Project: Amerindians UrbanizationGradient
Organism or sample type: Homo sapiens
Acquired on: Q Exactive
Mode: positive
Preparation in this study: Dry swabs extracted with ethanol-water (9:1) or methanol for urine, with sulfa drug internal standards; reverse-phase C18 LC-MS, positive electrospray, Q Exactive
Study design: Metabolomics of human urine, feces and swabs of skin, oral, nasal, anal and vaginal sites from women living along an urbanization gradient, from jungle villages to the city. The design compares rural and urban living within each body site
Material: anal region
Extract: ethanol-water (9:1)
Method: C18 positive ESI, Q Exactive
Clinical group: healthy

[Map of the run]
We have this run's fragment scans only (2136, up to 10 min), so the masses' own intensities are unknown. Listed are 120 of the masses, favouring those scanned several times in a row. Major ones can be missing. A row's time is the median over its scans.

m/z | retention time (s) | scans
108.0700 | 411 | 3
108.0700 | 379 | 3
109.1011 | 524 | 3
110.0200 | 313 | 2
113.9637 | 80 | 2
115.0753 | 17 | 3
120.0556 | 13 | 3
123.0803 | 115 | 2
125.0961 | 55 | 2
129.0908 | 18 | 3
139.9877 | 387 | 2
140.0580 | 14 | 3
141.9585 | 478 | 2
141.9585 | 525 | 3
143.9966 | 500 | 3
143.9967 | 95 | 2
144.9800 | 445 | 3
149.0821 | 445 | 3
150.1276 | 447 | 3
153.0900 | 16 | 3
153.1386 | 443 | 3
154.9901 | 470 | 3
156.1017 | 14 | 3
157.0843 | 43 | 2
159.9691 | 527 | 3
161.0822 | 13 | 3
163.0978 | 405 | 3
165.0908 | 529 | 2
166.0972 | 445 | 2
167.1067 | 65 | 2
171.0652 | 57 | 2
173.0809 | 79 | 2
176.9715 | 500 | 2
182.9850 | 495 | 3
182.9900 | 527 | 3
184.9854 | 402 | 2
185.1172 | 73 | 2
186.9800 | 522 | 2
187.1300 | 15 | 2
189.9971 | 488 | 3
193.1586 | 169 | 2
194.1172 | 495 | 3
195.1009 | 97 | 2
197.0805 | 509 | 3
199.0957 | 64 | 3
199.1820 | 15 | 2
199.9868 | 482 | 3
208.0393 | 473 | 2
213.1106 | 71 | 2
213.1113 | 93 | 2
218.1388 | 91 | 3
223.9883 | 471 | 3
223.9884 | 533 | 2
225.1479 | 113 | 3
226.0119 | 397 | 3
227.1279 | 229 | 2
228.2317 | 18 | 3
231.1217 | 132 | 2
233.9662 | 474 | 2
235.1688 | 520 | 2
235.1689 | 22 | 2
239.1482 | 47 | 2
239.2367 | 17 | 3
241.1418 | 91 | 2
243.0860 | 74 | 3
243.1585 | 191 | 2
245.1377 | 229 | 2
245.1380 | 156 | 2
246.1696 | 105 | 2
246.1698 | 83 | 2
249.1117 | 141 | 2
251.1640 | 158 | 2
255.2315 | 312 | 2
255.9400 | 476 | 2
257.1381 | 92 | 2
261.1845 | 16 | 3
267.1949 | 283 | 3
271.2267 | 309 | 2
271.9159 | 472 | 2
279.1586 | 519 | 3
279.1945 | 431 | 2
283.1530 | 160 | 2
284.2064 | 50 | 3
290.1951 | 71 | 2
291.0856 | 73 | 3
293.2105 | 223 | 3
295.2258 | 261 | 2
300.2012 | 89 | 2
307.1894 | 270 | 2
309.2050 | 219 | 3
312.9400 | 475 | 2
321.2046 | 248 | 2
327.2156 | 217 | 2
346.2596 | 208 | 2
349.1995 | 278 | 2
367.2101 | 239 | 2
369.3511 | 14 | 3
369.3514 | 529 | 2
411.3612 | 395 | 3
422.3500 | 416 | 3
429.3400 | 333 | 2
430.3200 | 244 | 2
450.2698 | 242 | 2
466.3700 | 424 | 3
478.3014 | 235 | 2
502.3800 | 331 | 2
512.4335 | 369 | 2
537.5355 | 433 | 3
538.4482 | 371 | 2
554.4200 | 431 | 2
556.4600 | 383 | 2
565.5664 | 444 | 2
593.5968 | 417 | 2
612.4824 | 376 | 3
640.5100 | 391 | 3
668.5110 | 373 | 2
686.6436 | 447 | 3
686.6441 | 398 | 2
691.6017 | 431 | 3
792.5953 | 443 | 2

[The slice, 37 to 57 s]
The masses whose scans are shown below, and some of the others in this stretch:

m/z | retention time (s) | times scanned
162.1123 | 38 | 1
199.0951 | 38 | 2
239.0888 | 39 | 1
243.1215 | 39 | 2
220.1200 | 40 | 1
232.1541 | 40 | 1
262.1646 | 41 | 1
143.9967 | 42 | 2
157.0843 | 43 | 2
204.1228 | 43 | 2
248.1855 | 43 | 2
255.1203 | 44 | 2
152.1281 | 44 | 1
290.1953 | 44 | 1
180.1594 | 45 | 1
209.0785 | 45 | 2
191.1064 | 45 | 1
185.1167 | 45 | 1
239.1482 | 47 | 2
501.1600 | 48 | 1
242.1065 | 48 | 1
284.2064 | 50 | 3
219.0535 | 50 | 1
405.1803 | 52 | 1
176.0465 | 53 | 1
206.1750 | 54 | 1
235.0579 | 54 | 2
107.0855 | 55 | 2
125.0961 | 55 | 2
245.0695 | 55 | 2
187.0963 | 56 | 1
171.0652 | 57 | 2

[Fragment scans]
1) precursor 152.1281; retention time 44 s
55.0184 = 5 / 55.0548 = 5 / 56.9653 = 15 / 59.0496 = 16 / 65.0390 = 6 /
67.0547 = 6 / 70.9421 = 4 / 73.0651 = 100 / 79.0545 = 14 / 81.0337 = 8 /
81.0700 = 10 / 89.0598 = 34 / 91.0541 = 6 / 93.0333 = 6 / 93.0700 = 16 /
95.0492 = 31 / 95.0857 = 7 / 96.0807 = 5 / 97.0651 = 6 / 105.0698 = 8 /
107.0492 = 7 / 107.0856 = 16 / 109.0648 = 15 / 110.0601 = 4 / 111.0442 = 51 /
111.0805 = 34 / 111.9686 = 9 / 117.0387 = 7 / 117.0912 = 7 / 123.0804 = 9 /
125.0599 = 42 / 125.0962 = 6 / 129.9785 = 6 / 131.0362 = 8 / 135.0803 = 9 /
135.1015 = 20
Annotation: [M+NH4]+ of C6H14O3; best candidate, uncertain: 2-(2-Ethoxyethoxy)ethanol, CCOCCOCCO.

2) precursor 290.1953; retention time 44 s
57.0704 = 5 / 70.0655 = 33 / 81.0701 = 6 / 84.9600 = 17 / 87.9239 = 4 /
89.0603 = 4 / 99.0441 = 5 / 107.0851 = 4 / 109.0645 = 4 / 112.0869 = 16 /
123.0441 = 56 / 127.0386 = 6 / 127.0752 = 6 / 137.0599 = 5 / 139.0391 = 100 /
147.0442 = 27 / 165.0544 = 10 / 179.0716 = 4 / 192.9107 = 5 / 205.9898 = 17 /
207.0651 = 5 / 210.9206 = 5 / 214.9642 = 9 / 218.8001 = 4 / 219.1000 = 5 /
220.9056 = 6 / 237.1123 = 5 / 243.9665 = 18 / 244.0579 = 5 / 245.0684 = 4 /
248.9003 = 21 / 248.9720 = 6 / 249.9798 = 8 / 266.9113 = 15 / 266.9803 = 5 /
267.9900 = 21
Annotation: Tentative composition C14H28NO5+. This scan alone may not settle the call. Confidence 0.77.
Annotated peaks: m/z 57.0704 C4H9+ | m/z 70.0655 C4H8N+ | m/z 81.0701 C6H9+ | m/z 89.0603 C4H9O2+ | m/z 99.0441 C5H7O2+ | m/z 107.0851 C8H11+ | m/z 109.0645 C7H9O+ | m/z 123.0441 C7H7O2+ | m/z 127.0386 C6H7O3+ | m/z 127.0752 C7H11O2+ | m/z 137.0599 C8H9O2+ | m/z 139.0391 C7H7O3+ | m/z 147.0442 C9H7O2+

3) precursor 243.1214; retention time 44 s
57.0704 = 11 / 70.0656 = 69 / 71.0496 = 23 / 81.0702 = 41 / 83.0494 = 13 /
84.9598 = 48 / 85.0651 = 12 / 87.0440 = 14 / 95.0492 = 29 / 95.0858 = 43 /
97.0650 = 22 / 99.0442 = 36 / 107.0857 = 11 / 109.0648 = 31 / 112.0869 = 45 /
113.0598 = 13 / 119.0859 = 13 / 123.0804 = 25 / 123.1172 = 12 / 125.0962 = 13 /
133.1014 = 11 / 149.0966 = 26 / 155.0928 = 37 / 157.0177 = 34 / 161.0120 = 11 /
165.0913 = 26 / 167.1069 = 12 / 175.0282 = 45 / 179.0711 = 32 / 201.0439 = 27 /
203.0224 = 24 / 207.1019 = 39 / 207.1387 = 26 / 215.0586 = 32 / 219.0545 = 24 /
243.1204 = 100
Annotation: By mass alone: 149.0966 C10H13O+, 123.1172 C9H15+, 119.0859 C9H11+, 113.0598 C6H9O2+, 112.0869 C5H10N3+, 109.0648 C7H9O+, 107.0857 C8H11+, 99.0442 C5H7O2+, 97.0650 C6H9O+, 95.0858 C7H11+, 95.0492 C6H7O+, 87.0440 C4H7O2+, 85.0651 C5H9O+, 83.0494 C5H7O+, 81.0702 C6H9+, 71.0496 C4H7O+, 70.0656 C4H8N+, 57.0704 C4H9+. Possible markers: 70.0656 (proline immonium). Formula: undetermined. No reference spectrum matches.

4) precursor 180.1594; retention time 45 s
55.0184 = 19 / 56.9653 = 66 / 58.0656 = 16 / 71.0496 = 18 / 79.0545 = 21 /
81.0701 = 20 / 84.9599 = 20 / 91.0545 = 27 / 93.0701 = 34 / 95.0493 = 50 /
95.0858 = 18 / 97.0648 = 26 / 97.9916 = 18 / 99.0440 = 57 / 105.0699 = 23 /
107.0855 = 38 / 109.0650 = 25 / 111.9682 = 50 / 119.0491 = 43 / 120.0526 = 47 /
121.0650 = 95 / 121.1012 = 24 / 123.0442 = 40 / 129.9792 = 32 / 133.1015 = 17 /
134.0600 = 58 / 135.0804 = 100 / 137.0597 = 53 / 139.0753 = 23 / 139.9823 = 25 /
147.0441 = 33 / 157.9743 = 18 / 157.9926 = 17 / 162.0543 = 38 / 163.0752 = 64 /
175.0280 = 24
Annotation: Tentative composition C8H22NO3+. This ion alone may not settle the call. Much of the strong signal is not assigned to this ion.

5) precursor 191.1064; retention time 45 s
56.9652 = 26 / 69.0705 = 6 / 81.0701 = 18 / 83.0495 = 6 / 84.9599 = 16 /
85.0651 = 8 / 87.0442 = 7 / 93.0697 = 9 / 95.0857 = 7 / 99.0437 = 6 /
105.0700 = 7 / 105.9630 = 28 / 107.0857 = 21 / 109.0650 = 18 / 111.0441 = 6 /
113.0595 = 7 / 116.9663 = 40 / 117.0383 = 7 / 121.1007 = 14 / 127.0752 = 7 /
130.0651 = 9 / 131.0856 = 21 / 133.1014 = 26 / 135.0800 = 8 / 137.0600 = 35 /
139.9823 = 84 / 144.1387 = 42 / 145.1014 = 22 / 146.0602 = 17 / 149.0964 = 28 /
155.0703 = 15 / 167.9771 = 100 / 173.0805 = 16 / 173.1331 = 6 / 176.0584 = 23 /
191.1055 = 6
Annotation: The ion is C12H15O2+. This scan alone may not settle the call. Much of the strong signal is not assigned to this ion.

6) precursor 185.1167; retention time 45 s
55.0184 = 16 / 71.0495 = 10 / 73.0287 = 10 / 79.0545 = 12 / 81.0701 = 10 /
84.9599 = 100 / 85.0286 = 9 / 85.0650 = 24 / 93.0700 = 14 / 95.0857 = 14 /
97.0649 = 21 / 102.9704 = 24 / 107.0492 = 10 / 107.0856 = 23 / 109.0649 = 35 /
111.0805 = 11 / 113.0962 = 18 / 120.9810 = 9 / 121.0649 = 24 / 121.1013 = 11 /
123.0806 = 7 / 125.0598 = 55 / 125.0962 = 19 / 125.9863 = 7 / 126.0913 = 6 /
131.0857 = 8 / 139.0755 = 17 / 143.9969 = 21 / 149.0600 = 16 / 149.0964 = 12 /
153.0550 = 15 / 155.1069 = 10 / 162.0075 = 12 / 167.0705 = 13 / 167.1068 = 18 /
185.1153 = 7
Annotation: C10H17O3+; most likely C10H16O3 as [M+H]+. No structure assigned. Confidence 0.84.
Annotated peaks: m/z 55.0184 C3H3O+ | m/z 71.0495 C4H7O+ | m/z 73.0287 C3H5O2+ | m/z 79.0545 C6H7+ | m/z 81.0701 C6H9+ | m/z 85.0286 C4H5O2+ | m/z 85.0650 C5H9O+ | m/z 93.0700 C7H9+ | m/z 95.0857 C7H11+ | m/z 97.0649 C6H9O+ | m/z 107.0492 C7H7O+ | m/z 107.0856 C8H11+ | m/z 109.0649 C7H9O+ | m/z 111.0805 C7H11O+ | m/z 113.0962 C7H13O+ | m/z 121.0649 C8H9O+ | m/z 125.0598 C7H9O2+ | m/z 131.0857 C10H11+ | m/z 139.0755 C8H11O2+ | m/z 149.0964 C10H13O+ | m/z 155.1069 C9H15O2+ | m/z 167.1068 C10H15O2+ | m/z 185.1153 C10H17O3+ (precursor)

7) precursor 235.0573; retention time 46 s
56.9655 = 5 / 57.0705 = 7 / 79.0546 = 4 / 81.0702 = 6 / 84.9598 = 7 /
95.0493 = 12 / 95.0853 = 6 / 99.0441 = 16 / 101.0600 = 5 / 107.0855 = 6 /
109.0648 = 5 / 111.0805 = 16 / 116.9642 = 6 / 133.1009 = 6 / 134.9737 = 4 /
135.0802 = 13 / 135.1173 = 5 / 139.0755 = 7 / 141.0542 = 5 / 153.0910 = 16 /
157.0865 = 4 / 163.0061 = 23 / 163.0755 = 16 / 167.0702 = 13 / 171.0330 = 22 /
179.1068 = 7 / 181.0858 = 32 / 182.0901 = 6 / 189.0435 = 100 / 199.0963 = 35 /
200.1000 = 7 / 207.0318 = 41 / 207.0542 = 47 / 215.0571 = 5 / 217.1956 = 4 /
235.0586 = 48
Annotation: Tentative composition C10H12NaO5+. This scan alone may not settle the call. Much of the strong signal is not assigned to this ion.

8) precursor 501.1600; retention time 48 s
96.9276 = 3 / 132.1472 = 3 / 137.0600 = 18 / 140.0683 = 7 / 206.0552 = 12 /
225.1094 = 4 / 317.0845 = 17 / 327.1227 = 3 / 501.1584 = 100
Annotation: Tentatively Kelampayoside A, COc1cc(OC2OC(COC3OCC(O)(CO)C3O)C(O)C(O)C2O)cc(OC)c1OC or a related isomer (C20H30O13, [M+Na]+). Confidence 0.60.
Annotated peaks: m/z 137.0600 C8H9O2+ | m/z 206.0552 C9H11NaO4+• | m/z 225.1094 C10H18NaO4+ | m/z 317.0845 C11H18NaO9+ | m/z 327.1227 C19H19O5+ | m/z 501.1584 C20H30NaO13+ (precursor)
Ranked candidates for C20H30O13 [M+Na]+: Kelampayoside A, COc1cc(OC2OC(COC3OCC(O)(CO)C3O)C(O)C(O)C2O)cc(OC)c1OC (13%) | COc1cc(OC2OC(COC3OCC(O)C(O)C3O)C(O)C(O)C2O)cc(OC)c1OC (4%) | not listed (83%)

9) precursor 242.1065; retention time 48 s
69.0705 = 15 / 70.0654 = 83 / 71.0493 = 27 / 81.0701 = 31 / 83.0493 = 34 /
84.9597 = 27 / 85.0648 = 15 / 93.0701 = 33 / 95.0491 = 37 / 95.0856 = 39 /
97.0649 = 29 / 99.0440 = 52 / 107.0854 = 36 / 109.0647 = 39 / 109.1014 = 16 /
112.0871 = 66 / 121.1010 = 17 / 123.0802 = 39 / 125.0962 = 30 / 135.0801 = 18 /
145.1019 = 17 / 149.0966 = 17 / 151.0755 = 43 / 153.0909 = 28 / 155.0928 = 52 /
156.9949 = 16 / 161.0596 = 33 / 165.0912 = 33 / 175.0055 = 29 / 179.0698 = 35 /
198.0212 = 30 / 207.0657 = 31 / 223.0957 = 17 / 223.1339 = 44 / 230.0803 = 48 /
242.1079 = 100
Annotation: By mass alone: 149.0966 C10H13O+, 109.1014 C8H13+, 107.0854 C8H11+, 97.0649 C6H9O+, 95.0856 C7H11+, 93.0701 C7H9+, 85.0648 C5H9O+, 83.0493 C5H7O+, 81.0701 C6H9+, 71.0493 C4H7O+, 70.0654 C4H8N+, 69.0705 C5H9+. Possible markers: 70.0654 (proline immonium). Formula: undetermined. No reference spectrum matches.

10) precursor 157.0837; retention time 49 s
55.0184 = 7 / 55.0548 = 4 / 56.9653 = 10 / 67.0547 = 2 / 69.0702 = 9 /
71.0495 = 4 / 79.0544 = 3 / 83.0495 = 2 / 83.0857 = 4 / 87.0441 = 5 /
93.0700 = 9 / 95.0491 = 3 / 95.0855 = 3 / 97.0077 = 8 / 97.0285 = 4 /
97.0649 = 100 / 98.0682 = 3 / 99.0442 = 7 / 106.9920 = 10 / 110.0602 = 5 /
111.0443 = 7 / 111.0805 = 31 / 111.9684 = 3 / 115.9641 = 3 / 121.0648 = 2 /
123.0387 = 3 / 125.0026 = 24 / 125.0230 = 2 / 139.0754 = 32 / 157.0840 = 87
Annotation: Appears at about the same time as scan 1, and together they fit one molecule, C6H14O3, as [M+NH4]+ there and [M+Na]+ here. The ion is then C6H14NaO3+.
Annotated peaks: m/z 55.0184 C3H3O+ | m/z 69.0702 C5H9+ | m/z 83.0857 C6H11+ | m/z 87.0441 C4H7O2+ | m/z 97.0649 C6H9O+ | m/z 157.0840 C6H14NaO3+ (precursor)

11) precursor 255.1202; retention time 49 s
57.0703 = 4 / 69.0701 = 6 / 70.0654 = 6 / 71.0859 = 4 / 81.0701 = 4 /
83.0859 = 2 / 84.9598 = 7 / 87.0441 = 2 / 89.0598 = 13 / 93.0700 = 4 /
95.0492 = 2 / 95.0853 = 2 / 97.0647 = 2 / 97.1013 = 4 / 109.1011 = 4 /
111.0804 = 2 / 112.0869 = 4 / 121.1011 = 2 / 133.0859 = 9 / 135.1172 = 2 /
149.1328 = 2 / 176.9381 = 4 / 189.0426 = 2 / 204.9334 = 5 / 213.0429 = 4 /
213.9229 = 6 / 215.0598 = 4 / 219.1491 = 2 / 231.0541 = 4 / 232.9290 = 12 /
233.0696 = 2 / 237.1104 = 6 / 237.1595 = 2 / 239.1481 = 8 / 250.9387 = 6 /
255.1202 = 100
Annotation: Neutral losses: H2O to 237.1104. By mass alone: 112.0869 C5H10N3+, 109.1011 C8H13+, 97.1013 C7H13+, 95.0853 C7H11+, 93.0700 C7H9+, 89.0598 C4H9O2+, 87.0441 C4H7O2+, 83.0859 C6H11+, 81.0701 C6H9+, 71.0859 C5H11+, 70.0654 C4H8N+, 69.0701 C5H9+, 57.0703 C4H9+. Possible markers: 89.0598 (polyethylene glycol unit), 70.0654 (proline immonium). Formula: undetermined. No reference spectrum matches.

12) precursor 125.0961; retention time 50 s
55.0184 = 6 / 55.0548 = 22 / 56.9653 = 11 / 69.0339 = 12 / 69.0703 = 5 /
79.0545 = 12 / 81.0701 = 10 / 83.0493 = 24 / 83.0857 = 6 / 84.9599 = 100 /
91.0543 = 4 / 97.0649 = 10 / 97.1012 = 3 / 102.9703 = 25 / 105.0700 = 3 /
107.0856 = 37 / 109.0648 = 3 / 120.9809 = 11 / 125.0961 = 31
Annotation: Tentative composition C8H13O+. May be an in-source fragment. Much of the strong signal is not assigned to this ion.

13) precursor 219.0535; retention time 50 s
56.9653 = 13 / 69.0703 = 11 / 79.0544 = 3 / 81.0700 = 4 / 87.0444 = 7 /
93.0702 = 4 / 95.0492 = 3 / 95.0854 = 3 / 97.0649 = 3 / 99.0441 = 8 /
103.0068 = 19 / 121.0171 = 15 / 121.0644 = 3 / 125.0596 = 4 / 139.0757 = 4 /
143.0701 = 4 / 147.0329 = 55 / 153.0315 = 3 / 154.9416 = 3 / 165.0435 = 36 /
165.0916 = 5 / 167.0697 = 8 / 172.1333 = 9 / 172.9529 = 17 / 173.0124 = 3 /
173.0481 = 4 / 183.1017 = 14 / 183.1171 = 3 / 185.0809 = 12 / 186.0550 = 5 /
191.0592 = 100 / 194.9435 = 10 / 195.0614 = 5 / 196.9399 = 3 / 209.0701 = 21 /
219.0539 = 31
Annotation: Probably not a sample metabolite as such: calcium adduct ion, CaC8H14NO2Na+. Confidence 0.56.

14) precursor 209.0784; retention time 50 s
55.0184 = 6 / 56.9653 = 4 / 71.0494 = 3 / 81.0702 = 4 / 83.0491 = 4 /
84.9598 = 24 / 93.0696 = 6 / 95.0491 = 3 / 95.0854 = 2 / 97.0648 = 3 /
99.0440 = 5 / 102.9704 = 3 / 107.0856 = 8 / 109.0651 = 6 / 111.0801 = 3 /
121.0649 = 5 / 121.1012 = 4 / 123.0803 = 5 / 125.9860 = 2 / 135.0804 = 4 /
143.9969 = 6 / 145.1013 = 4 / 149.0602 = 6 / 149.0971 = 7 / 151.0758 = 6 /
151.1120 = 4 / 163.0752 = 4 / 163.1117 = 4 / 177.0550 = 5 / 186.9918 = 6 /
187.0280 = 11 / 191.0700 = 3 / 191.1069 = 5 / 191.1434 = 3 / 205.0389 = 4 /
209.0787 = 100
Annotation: The ion is C9H14NaO4+. This ion alone may not settle the call.

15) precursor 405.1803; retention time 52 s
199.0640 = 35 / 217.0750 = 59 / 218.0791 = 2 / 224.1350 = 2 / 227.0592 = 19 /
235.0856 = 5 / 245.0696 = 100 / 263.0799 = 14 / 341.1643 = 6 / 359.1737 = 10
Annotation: Neutral losses: CH2O2 to 359.1737. Ranked ion formulas (unconfirmed): C16H29N4O6S+ 0.29. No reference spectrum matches.

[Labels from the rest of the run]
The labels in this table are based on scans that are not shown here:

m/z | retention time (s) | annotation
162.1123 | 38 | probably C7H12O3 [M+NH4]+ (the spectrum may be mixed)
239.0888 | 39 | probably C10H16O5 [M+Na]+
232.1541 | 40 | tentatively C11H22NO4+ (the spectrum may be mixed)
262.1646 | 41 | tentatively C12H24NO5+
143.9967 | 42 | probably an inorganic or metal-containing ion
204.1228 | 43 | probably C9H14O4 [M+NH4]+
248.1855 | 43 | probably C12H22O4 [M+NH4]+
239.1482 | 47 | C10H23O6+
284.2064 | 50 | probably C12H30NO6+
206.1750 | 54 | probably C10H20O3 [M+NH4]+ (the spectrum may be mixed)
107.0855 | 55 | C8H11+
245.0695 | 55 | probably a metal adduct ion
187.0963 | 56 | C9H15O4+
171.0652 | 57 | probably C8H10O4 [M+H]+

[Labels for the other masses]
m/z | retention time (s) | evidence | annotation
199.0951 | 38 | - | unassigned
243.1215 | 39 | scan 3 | unassigned
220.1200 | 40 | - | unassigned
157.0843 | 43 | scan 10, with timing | probably [M+Na]+ of the molecule that gives 152.1281 (tentatively 2-(2-Ethoxyethoxy)ethanol), usually a lab contaminant
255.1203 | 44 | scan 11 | unassigned
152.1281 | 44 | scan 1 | tentatively 2-(2-Ethoxyethoxy)ethanol, C6H14O3 [M+NH4]+, usually a lab contaminant
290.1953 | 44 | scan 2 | tentatively C14H28NO5+
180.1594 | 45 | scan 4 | tentatively C8H22NO3+ (the spectrum may be mixed)
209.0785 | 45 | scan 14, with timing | probably [M+Na]+ of the molecule that gives 204.1228 (C9H14O4)
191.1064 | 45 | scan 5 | probably C12H15O2+ (the spectrum may be mixed)
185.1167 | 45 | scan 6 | probably C10H16O3 [M+H]+
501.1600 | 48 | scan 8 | tentatively Kelampayoside A or an isomer, C20H30O13 [M+Na]+
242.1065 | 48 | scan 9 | unassigned
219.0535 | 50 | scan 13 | probably a calcium adduct ion
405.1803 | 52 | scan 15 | unassigned
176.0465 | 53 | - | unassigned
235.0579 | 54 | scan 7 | tentatively C10H12NaO5+ (the spectrum may be mixed)
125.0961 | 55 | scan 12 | tentatively C8H13O+ (the spectrum may be mixed)

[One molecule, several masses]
- At 43 s, 2 masses probably come from one molecule, C9H14O4: 204.1228 [M+NH4]+ and 209.0785 [M+Na]+.
- At 44 s, 2 masses probably come from one molecule, tentatively 2-(2-Ethoxyethoxy)ethanol (C6H14O3), usually a lab contaminant: 152.1281 [M+NH4]+ and 157.0843 [M+Na]+.